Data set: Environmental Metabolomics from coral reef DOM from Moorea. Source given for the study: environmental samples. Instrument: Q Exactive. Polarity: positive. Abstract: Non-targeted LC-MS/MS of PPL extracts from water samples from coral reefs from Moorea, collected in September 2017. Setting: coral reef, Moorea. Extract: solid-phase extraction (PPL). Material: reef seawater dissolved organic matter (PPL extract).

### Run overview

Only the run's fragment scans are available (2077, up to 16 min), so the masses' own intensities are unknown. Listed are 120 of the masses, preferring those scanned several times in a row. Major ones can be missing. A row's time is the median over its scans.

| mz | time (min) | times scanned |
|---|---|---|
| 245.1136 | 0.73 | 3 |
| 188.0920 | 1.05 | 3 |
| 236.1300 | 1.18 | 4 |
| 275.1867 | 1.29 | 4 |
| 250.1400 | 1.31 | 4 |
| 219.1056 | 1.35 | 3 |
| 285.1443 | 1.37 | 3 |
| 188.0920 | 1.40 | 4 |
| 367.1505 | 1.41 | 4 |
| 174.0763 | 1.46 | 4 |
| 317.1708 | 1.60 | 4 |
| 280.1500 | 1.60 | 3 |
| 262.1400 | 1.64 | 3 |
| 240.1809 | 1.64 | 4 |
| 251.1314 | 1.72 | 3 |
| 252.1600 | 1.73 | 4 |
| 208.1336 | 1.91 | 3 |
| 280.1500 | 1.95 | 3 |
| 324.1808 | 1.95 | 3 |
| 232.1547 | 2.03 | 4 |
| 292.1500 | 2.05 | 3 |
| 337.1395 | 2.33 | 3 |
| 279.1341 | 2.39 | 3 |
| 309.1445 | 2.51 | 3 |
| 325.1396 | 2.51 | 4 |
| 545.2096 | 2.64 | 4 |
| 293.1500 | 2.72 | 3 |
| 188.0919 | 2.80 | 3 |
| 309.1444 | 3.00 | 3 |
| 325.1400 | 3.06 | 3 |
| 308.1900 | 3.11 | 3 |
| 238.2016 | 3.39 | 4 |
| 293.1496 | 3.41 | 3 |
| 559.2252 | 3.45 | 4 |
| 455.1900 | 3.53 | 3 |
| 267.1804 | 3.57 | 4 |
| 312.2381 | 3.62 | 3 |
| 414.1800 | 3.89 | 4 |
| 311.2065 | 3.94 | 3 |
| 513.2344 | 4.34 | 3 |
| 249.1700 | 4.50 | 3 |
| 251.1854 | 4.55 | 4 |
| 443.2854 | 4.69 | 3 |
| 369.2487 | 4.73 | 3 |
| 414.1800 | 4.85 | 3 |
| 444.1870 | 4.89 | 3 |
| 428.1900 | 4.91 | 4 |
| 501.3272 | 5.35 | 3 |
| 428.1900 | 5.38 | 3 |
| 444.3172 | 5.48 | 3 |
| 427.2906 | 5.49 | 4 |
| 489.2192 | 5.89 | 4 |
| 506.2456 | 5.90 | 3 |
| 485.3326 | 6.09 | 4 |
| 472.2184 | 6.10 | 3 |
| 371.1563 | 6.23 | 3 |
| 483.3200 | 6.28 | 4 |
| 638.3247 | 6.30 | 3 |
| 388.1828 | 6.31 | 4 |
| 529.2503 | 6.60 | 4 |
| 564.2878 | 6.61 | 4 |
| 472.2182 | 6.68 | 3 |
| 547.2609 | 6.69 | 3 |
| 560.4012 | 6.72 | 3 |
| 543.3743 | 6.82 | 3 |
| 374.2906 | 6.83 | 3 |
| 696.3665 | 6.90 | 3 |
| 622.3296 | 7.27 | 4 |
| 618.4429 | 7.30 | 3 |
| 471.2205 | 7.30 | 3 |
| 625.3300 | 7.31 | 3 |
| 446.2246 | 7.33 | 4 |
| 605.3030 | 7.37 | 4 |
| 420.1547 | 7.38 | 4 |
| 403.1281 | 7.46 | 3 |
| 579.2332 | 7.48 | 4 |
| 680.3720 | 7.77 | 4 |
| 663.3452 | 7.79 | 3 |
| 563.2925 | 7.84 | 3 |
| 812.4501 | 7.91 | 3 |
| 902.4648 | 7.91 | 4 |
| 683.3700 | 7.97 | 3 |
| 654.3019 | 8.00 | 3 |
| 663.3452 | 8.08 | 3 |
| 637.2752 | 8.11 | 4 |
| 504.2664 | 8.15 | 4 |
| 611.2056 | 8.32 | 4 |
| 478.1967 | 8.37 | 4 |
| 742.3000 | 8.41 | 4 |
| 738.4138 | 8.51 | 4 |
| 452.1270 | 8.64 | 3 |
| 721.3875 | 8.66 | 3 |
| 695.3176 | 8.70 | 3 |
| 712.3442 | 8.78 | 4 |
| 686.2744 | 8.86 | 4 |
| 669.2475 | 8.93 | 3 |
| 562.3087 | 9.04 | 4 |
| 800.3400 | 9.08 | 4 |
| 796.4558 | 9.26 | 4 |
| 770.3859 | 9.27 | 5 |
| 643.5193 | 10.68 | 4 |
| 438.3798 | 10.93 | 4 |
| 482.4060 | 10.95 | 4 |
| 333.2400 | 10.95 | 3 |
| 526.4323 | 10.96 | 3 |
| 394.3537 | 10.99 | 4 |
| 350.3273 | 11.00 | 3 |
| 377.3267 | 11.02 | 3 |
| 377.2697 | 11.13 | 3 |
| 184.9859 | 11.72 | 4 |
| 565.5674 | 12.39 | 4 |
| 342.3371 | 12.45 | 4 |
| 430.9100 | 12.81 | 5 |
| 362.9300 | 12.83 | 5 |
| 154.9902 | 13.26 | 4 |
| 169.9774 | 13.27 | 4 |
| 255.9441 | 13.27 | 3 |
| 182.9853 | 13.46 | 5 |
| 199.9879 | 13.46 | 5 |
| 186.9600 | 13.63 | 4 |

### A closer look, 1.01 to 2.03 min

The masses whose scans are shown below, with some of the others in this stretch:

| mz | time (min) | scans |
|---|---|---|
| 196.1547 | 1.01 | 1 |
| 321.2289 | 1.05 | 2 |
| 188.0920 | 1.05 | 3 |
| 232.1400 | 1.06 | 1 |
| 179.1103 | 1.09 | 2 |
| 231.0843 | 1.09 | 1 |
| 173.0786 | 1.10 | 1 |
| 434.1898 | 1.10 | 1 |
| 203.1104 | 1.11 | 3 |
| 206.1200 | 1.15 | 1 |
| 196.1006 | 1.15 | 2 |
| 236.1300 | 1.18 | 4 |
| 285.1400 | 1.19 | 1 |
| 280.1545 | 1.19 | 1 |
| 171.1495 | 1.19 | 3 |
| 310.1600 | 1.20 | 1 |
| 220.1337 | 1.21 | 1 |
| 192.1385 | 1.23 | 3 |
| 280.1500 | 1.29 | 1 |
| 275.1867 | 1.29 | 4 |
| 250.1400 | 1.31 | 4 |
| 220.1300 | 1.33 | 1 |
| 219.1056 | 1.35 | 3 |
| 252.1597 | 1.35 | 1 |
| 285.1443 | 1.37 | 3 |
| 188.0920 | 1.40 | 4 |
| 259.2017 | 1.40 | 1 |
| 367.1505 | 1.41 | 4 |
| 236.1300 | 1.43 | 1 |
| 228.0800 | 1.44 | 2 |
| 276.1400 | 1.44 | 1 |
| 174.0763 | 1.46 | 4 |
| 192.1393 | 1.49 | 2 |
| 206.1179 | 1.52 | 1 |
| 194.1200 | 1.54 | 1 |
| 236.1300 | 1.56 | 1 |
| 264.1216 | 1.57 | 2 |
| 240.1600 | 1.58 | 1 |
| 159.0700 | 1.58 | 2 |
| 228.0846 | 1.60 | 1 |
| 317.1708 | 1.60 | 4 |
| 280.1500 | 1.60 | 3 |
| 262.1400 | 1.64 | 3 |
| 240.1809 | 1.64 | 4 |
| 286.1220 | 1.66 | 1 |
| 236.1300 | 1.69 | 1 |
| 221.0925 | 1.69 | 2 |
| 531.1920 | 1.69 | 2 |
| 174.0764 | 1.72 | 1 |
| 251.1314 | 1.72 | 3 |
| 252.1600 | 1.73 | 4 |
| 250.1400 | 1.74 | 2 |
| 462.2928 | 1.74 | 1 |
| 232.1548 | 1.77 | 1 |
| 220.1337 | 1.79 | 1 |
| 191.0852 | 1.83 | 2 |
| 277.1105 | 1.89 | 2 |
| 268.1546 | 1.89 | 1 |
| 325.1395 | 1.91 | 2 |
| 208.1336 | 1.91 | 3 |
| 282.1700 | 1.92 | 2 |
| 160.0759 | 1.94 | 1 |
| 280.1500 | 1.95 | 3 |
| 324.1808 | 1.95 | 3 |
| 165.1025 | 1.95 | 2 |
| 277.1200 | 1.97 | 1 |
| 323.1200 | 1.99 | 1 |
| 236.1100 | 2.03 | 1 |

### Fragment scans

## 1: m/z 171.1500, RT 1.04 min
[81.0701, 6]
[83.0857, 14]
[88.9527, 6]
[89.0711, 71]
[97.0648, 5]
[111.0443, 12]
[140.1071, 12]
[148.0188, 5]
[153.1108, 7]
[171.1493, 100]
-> Ion C9H19N2O+, likely [M+H]+ of C9H18N2O; structure open. Estimated probability 0.94.
Peak assignments:
  m/z 81.0701 C6H9+
  m/z 83.0857 C6H11+
  m/z 89.0711 C3H9N2O+
  m/z 97.0648 C6H9O+
  m/z 140.1071 C8H14NO+
  m/z 171.1493 precursor

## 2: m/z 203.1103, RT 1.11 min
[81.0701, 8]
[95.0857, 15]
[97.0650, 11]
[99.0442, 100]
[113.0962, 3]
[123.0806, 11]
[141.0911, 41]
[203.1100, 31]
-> Ion formula probably C10H19O2S+. Estimated probability 0.82.
Peak assignments:
  m/z 81.0701 C6H9+
  m/z 95.0857 C7H11+
  m/z 97.0650 C6H9O+
  m/z 99.0442 C5H7O2+
  m/z 123.0806 C8H11O+
  m/z 141.0911 C8H13O2+
  m/z 203.1100 precursor

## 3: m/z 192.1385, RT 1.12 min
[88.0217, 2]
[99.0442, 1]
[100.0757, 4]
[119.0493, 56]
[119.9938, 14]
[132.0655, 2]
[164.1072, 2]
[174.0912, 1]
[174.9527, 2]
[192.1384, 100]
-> The ion is C12H18NO+. Estimated probability 1.00. Class: Benzene and substituted derivatives.
Peak assignments:
  m/z 100.0757 C5H10NO+
  m/z 119.0493 C8H7O+
  m/z 192.1384 precursor

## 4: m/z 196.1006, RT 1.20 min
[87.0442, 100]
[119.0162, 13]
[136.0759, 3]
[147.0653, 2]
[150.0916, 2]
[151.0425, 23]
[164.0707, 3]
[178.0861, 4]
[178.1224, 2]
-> Level 4: C7H17NO3S | [M+H]+.
Peak assignments:
  m/z 87.0442 C4H7O2+
  m/z 119.0162 C4H7O2S+
  m/z 151.0425 C5H11O3S+

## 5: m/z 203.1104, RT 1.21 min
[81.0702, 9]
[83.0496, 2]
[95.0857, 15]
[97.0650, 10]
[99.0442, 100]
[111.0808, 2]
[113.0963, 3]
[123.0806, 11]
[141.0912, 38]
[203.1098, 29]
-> Ion formula probably C10H19O2S+. Estimated probability 0.82.
Peak assignments:
  m/z 81.0702 C6H9+
  m/z 95.0857 C7H11+
  m/z 97.0650 C6H9O+
  m/z 99.0442 C5H7O2+
  m/z 123.0806 C8H11O+
  m/z 141.0912 C8H13O2+
  m/z 203.1098 precursor

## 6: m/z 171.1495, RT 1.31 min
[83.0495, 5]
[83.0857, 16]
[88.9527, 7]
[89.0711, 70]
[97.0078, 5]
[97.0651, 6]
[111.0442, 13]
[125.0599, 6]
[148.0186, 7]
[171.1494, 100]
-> Ion C9H19N2O+, likely [M+H]+ of C9H18N2O; structure open. Estimated probability 0.95.
Peak assignments:
  m/z 83.0495 C5H7O+
  m/z 83.0857 C6H11+
  m/z 89.0711 C3H9N2O+
  m/z 97.0651 C6H9O+
  m/z 171.1494 precursor

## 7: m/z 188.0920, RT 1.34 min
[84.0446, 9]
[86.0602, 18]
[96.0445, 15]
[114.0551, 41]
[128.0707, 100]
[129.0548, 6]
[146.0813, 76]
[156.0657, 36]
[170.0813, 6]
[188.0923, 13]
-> The ion is C8H14NO4+. Estimated probability 1.00.
Peak assignments:
  m/z 84.0446 C4H6NO+
  m/z 86.0602 C4H8NO+
  m/z 96.0445 C5H6NO+
  m/z 114.0551 C5H8NO2+
  m/z 128.0707 C6H10NO2+
  m/z 129.0548 C6H9O3+
  m/z 146.0813 C6H12NO3+
  m/z 156.0657 C7H10NO3+
  m/z 170.0813 C8H12NO3+
  m/z 188.0923 precursor

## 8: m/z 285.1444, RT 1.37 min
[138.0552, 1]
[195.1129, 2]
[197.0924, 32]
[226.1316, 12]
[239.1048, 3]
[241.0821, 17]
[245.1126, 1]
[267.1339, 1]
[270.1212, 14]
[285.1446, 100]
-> [M+H]+, C13H20N2O5, CC=CNC1=C(OC)C(=NCC(=O)O)CC(O)(CO)C1, Palythene [level 2] Ambiguous: CCC=NC1=C(OC)C(=NCC(=O)O)CC(O)(CO)C1 fits too.
Peak assignments:
  m/z 138.0552 C7H8NO2+
  m/z 195.1129 C10H15N2O2+
  m/z 197.0924 C9H13N2O3+
  m/z 226.1316 C11H18N2O3+•
  m/z 241.0821 C10H13N2O5+
  m/z 267.1339 C13H19N2O4+
  m/z 270.1212 C12H18N2O5+•
  m/z 285.1446 precursor

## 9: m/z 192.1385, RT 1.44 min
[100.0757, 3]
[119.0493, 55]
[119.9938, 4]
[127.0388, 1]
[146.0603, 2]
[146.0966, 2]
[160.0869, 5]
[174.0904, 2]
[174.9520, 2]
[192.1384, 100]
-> The ion is C12H18NO+. Estimated probability 1.00.
Peak assignments:
  m/z 100.0757 C5H10NO+
  m/z 119.0493 C8H7O+
  m/z 192.1384 precursor

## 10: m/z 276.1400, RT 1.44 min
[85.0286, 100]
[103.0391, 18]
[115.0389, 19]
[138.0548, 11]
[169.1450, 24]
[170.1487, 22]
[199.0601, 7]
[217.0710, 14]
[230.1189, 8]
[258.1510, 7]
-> No confident match or formula.

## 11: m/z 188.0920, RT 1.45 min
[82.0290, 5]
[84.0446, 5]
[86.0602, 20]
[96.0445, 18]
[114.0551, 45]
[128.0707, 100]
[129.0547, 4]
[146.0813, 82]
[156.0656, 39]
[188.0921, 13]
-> The ion is C8H14NO4+. Estimated probability 1.00.
Peak assignments:
  m/z 82.0290 C4H4NO+
  m/z 84.0446 C4H6NO+
  m/z 86.0602 C4H8NO+
  m/z 96.0445 C5H6NO+
  m/z 114.0551 C5H8NO2+
  m/z 128.0707 C6H10NO2+
  m/z 129.0547 C6H9O3+
  m/z 146.0813 C6H12NO3+
  m/z 156.0656 C7H10NO3+
  m/z 188.0921 precursor

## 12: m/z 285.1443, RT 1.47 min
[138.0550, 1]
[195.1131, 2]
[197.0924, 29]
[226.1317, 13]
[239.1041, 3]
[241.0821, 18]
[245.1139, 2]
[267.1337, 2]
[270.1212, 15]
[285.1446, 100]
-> [M+H]+ of Palythene (C13H20N2O5); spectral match. CC=CNC1=C(OC)C(=NCC(=O)O)CC(O)(CO)C1 Ambiguous: CCC=NC1=C(OC)C(=NCC(=O)O)CC(O)(CO)C1 fits too.
Peak assignments:
  m/z 138.0550 C7H8NO2+
  m/z 195.1131 C10H15N2O2+
  m/z 197.0924 C9H13N2O3+
  m/z 226.1317 C11H18N2O3+•
  m/z 241.0821 C10H13N2O5+
  m/z 267.1337 C13H19N2O4+
  m/z 270.1212 C12H18N2O5+•
  m/z 285.1446 precursor

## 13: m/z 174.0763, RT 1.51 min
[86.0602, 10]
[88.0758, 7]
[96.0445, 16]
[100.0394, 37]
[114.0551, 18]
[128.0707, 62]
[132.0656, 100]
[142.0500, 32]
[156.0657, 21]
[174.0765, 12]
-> The ion is C7H12NO4+. Estimated probability 1.00. Class: Carboxylic acids and derivatives.
Peak assignments:
  m/z 86.0602 C4H8NO+
  m/z 88.0758 C4H10NO+
  m/z 96.0445 C5H6NO+
  m/z 100.0394 C4H6NO2+
  m/z 114.0551 C5H8NO2+
  m/z 128.0707 C6H10NO2+
  m/z 132.0656 C5H10NO3+
  m/z 142.0500 C6H8NO3+
  m/z 156.0657 C7H10NO3+
  m/z 174.0765 precursor

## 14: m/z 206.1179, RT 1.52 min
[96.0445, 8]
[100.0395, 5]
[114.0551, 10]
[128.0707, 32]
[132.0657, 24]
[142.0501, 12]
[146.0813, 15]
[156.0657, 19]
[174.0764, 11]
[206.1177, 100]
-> Ion formula probably C12H16NO2+.

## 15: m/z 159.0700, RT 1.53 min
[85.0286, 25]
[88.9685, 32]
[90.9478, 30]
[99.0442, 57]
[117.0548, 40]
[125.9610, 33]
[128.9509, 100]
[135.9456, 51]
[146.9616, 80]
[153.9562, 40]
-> Reads as inorganic or metal-containing ion. This scan alone may not settle the call. Estimated probability 0.78.

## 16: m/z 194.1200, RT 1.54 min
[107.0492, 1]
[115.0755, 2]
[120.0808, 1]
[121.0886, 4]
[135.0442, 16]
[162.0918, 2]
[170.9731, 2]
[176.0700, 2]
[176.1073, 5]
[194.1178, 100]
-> Ion C11H16NO2+, likely [M+H]+ of C11H15NO2; structure open. Estimated probability 0.84.
Peak assignments:
  m/z 107.0492 C7H7O+
  m/z 115.0755 C6H11O2+
  m/z 120.0808 C8H10N+
  m/z 121.0886 C8H11N+•
  m/z 135.0442 C8H7O2+
  m/z 162.0918 C10H12NO+
  m/z 176.1073 C11H14NO+
  m/z 194.1178 precursor

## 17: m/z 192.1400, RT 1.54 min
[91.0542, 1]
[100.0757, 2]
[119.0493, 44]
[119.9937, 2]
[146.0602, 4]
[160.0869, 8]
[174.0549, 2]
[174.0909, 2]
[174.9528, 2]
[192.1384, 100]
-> The ion is C12H18NO+. Estimated probability 0.92.
Peak assignments:
  m/z 100.0757 C5H10NO+
  m/z 119.0493 C8H7O+
  m/z 192.1384 precursor

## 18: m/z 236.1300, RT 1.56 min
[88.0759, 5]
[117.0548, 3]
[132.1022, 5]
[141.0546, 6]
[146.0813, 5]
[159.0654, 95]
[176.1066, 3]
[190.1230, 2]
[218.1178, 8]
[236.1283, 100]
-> Ion formula probably C13H18NO3+.

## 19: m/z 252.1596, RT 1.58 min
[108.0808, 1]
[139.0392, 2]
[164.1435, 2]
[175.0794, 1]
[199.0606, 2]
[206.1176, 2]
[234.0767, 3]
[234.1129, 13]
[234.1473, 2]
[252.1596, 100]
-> Ion formula probably C14H22NO3+. This ion alone may not settle the call.

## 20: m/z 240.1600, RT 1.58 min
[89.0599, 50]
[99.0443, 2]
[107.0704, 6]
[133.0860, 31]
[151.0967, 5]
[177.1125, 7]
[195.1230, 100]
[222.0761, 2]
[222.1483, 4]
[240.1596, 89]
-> Ion formula probably C13H22NO3+. This scan alone may not settle the call.

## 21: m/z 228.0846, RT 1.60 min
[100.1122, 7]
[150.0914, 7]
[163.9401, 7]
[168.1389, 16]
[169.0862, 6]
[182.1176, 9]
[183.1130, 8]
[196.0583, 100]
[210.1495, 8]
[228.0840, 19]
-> Ion C8H15NNaO5+, likely [M+Na]+ of C8H15NO5; structure open. Estimated probability 0.81.
Peak assignments:
  m/z 100.1122 C6H14N+
  m/z 196.0583 C7H11NNaO4+
  m/z 228.0840 precursor

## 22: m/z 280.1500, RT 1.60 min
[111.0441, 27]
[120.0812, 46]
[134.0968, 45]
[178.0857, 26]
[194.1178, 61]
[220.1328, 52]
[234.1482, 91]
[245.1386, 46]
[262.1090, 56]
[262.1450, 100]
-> By mass alone: 134.0968 C9H12N+, 120.0812 C8H10N+.

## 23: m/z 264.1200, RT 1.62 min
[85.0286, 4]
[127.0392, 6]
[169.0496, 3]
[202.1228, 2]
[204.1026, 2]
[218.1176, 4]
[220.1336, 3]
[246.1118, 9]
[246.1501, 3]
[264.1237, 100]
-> By mass alone: 169.0496 C8H9O4+, 127.0392 C6H7O3+, 85.0286 C4H5O2+.

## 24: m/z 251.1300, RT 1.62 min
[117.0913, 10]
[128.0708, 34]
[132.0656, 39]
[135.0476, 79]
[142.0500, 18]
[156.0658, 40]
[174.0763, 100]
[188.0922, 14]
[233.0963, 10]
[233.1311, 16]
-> By mass alone: 117.0913 C6H13O2+.

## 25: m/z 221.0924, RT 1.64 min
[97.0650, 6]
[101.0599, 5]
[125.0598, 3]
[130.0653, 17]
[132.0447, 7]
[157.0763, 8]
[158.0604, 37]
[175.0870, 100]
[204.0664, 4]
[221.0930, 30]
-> Tentatively Oxindolylalanine, NC(CC1C(=O)Nc2ccccc21)C(=O)O (C11H12N2O3, [M+H]+). Estimated probability 0.64.
Structure candidates for C11H12N2O3 [M+H]+, most likely first:
  64% Oxindolylalanine, NC(CC1C(=O)Nc2ccccc21)C(=O)O
  4% O=C(O)C1CC2c3ccccc3NOC2N1
  4% 2-(3-amino-2-oxo-3,4-dihydro-1H-quinolin-4-yl)acetic acid, NC1C(=O)Nc2ccccc2C1CC(=O)O
  3% O=C(O)C1CC2(O)c3ccccc3NC2N1
  25% other
Peak assignments:
  m/z 97.0650 C6H9O+
  m/z 101.0599 C5H9O2+
  m/z 130.0653 C9H8N+
  m/z 132.0447 C8H6NO+
  m/z 157.0763 C10H9N2+
  m/z 158.0604 C10H8NO+
  m/z 175.0870 C10H11N2O+
  m/z 204.0664 C11H10NO3+
  m/z 221.0930 precursor

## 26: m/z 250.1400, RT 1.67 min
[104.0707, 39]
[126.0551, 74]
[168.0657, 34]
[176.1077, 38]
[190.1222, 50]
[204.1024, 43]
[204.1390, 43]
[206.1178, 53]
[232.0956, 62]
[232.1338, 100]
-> By mass alone: 126.0551 C6H8NO2+, 104.0707 C4H10NO2+.

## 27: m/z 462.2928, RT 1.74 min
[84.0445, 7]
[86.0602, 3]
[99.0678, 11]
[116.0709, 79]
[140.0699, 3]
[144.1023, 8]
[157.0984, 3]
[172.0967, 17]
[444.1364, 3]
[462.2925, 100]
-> By mass alone: 172.0967 C8H14NO3+, 144.1023 C7H14NO2+, 116.0709 C5H10NO2+, 84.0445 C4H6NO+.

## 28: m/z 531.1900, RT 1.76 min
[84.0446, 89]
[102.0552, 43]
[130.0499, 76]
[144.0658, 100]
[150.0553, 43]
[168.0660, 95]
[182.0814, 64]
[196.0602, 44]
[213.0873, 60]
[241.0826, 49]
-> By mass alone: 168.0660 C8H10NO3+, 144.0658 C6H10NO3+, 130.0499 C5H8NO3+, 102.0552 C4H8NO2+, 84.0446 C4H6NO+.

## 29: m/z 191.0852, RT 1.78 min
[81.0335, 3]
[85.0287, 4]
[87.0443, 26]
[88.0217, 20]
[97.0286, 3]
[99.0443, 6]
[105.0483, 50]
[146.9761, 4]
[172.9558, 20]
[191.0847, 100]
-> Ion C7H15N2O2S+, likely [M+H]+ of C7H14N2O2S; structure open. Estimated probability 0.81.
Peak assignments:
  m/z 81.0335 C5H5O+
  m/z 85.0287 C4H5O2+
  m/z 87.0443 C4H7O2+
  m/z 88.0217 C3H6NS+
  m/z 97.0286 C5H5O2+
  m/z 99.0443 C5H7O2+
  m/z 105.0483 C3H9N2S+
  m/z 191.0847 precursor

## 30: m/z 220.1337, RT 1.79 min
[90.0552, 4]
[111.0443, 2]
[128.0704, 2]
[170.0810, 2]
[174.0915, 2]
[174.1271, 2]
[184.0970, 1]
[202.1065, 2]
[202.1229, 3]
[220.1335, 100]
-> Ion C13H18NO2+, likely [M+H]+ of C13H17NO2; structure open. Estimated probability 0.79.
Peak assignments:
  m/z 90.0552 C3H8NO2+
  m/z 111.0443 C6H7O2+
  m/z 128.0704 C6H10NO2+
  m/z 174.0915 C11H12NO+
  m/z 174.1271 C12H16N+
  m/z 202.1229 C13H16NO+
  m/z 220.1335 precursor

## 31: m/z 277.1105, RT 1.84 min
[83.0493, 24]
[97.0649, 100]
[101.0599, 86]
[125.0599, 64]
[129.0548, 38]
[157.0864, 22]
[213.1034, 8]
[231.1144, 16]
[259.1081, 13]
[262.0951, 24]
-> Formula candidates: C12H21O5S+ 0.28. By mass alone: 157.0864 C8H13O3+, 129.0548 C6H9O3+, 125.0599 C7H9O2+, 101.0599 C5H9O2+, 97.0649 C6H9O+, 83.0493 C5H7O+.

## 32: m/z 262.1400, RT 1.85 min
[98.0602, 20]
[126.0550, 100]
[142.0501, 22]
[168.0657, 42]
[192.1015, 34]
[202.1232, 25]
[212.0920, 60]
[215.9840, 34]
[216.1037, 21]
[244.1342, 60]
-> By mass alone: 168.0657 C8H10NO3+, 142.0501 C6H8NO3+, 126.0550 C6H8NO2+, 98.0602 C5H8NO+.

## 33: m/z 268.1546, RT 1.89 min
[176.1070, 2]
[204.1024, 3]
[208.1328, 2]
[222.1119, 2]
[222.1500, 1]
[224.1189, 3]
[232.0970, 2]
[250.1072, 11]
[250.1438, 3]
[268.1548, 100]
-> The ion is C14H22NO4+.

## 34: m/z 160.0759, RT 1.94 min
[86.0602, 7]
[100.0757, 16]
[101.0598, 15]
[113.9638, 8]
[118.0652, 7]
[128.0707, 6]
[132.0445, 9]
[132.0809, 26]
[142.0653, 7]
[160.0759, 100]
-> Ion C10H10NO+, likely [M+H]+ of C10H9NO; structure open.

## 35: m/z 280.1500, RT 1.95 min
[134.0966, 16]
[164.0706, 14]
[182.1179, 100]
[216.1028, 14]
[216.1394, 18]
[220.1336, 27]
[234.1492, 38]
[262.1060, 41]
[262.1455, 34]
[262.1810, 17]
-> No confident match or formula.

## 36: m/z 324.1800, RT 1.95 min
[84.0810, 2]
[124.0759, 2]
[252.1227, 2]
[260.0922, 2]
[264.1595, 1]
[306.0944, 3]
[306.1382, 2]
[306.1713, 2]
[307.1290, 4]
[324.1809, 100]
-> Losses from the precursor: C2H4O2 to 264.1595. By mass alone: 124.0759 C7H10NO+, 84.0810 C5H10N+.

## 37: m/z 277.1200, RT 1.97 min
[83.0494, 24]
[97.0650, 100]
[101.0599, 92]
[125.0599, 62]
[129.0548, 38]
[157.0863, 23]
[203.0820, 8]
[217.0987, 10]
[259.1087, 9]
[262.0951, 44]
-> Formula candidates: C12H22O5P+ 0.71; C11H18FN2O5+ 0.20. If right, neutral C12H21O5P, [M+H]+. Assuming C12H22O5P+: assigned ions: 259.1087 C12H20O4P+, 217.0987 C10H18O3P+, 125.0599 C7H9O2+, 101.0599 C5H9O2+, 97.0650 C6H9O+, 83.0494 C5H7O+.

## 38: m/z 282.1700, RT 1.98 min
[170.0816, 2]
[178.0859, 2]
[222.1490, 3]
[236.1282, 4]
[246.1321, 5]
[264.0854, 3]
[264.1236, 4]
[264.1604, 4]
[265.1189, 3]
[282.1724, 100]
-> Losses from the precursor: H2O to 264.1604, C2H6O to 236.1282, C2H4O2 to 222.1490. By mass alone: 170.0816 C8H12NO3+.

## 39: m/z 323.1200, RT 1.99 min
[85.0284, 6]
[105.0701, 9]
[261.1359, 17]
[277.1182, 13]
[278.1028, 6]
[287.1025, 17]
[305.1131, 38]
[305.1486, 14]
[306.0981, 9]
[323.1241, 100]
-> By mass alone: 105.0701 C8H9+, 85.0284 C4H5O2+.

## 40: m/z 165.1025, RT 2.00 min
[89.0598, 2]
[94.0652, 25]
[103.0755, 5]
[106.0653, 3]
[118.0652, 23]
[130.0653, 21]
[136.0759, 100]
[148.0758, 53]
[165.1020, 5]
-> The ion is C9H13N2O+. Estimated probability 1.00.
Peak assignments:
  m/z 94.0652 C6H8N+
  m/z 118.0652 C8H8N+
  m/z 130.0653 C9H8N+
  m/z 136.0759 C8H10NO+
  m/z 148.0758 C9H10NO+
  m/z 165.1020 precursor

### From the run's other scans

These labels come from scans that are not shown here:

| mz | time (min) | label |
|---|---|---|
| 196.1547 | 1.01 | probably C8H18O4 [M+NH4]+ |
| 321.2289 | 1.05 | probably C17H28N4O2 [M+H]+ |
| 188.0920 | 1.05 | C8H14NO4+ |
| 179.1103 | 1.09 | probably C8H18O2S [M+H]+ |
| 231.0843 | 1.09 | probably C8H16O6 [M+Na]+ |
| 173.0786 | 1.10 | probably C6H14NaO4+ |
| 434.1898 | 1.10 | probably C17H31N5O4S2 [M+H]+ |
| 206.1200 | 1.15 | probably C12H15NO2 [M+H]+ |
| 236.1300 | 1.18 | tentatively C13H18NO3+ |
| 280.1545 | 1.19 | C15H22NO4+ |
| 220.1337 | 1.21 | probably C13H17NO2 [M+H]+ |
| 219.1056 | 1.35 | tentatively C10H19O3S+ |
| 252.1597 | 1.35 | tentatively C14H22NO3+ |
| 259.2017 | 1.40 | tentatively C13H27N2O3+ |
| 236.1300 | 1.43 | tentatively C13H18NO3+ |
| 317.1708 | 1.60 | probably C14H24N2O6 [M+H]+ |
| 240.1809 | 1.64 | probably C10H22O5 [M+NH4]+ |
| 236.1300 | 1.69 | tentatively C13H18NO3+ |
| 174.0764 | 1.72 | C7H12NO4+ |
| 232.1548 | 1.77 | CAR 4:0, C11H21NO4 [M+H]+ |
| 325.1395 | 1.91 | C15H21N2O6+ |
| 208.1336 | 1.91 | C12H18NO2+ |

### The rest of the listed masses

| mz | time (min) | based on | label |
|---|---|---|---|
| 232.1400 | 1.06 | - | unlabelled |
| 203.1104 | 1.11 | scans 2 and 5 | tentatively C10H19O2S+ |
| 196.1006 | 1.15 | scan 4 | probably C7H17NO3S [M+H]+ |
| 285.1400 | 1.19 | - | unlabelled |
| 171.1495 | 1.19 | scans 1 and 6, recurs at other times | probably C9H18N2O [M+H]+ (perhaps background, or a peak's tail) |
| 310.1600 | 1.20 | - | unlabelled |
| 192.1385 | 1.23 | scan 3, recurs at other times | C12H18NO+ (perhaps background, or a peak's tail) |
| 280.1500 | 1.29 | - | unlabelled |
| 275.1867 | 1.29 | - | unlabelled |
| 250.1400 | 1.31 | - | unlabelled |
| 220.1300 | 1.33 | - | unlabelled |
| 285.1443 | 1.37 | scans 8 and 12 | putatively Palythene or an isomer, C13H20N2O5 [M+H]+ |
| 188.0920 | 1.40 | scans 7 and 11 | C8H14NO4+ |
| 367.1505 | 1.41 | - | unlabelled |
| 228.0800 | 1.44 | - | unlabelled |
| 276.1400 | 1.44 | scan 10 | unlabelled |
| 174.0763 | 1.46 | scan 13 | C7H12NO4+ |
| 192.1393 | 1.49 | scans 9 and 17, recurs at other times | C12H18NO+ (perhaps background, or a peak's tail) |
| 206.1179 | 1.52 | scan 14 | tentatively C12H16NO2+ |
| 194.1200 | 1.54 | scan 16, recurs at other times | probably C11H15NO2 [M+H]+ (perhaps background, or a peak's tail) |
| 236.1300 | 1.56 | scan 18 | tentatively C13H18NO3+ |
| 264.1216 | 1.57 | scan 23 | unlabelled |
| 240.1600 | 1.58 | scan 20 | tentatively C13H22NO3+ |
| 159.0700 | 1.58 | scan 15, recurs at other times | probably an inorganic or metal-containing ion (perhaps background, or a peak's tail) |
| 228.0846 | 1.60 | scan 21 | probably C8H15NO5 [M+Na]+ |
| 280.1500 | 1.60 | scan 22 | unlabelled |
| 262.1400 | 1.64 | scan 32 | unlabelled |
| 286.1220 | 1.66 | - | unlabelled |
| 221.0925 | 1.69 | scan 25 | tentatively Oxindolylalanine, C11H12N2O3 [M+H]+ |
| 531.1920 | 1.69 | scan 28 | unlabelled |
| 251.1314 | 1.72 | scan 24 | unlabelled |
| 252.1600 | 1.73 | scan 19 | tentatively C14H22NO3+ |
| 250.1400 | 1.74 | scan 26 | unlabelled |
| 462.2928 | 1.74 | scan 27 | unlabelled |
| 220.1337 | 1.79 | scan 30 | probably C13H17NO2 [M+H]+ |
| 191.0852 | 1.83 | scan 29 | probably C7H14N2O2S [M+H]+ |
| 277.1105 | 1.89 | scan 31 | unlabelled |
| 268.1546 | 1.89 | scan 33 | probably C14H22NO4+ |
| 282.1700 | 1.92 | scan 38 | unlabelled |
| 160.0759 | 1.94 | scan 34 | probably C10H9NO [M+H]+ |
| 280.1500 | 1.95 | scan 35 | unlabelled |
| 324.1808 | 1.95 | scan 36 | unlabelled |
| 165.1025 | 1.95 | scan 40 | C9H13N2O+ |
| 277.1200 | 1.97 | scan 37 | unlabelled |
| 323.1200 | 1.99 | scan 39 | unlabelled |
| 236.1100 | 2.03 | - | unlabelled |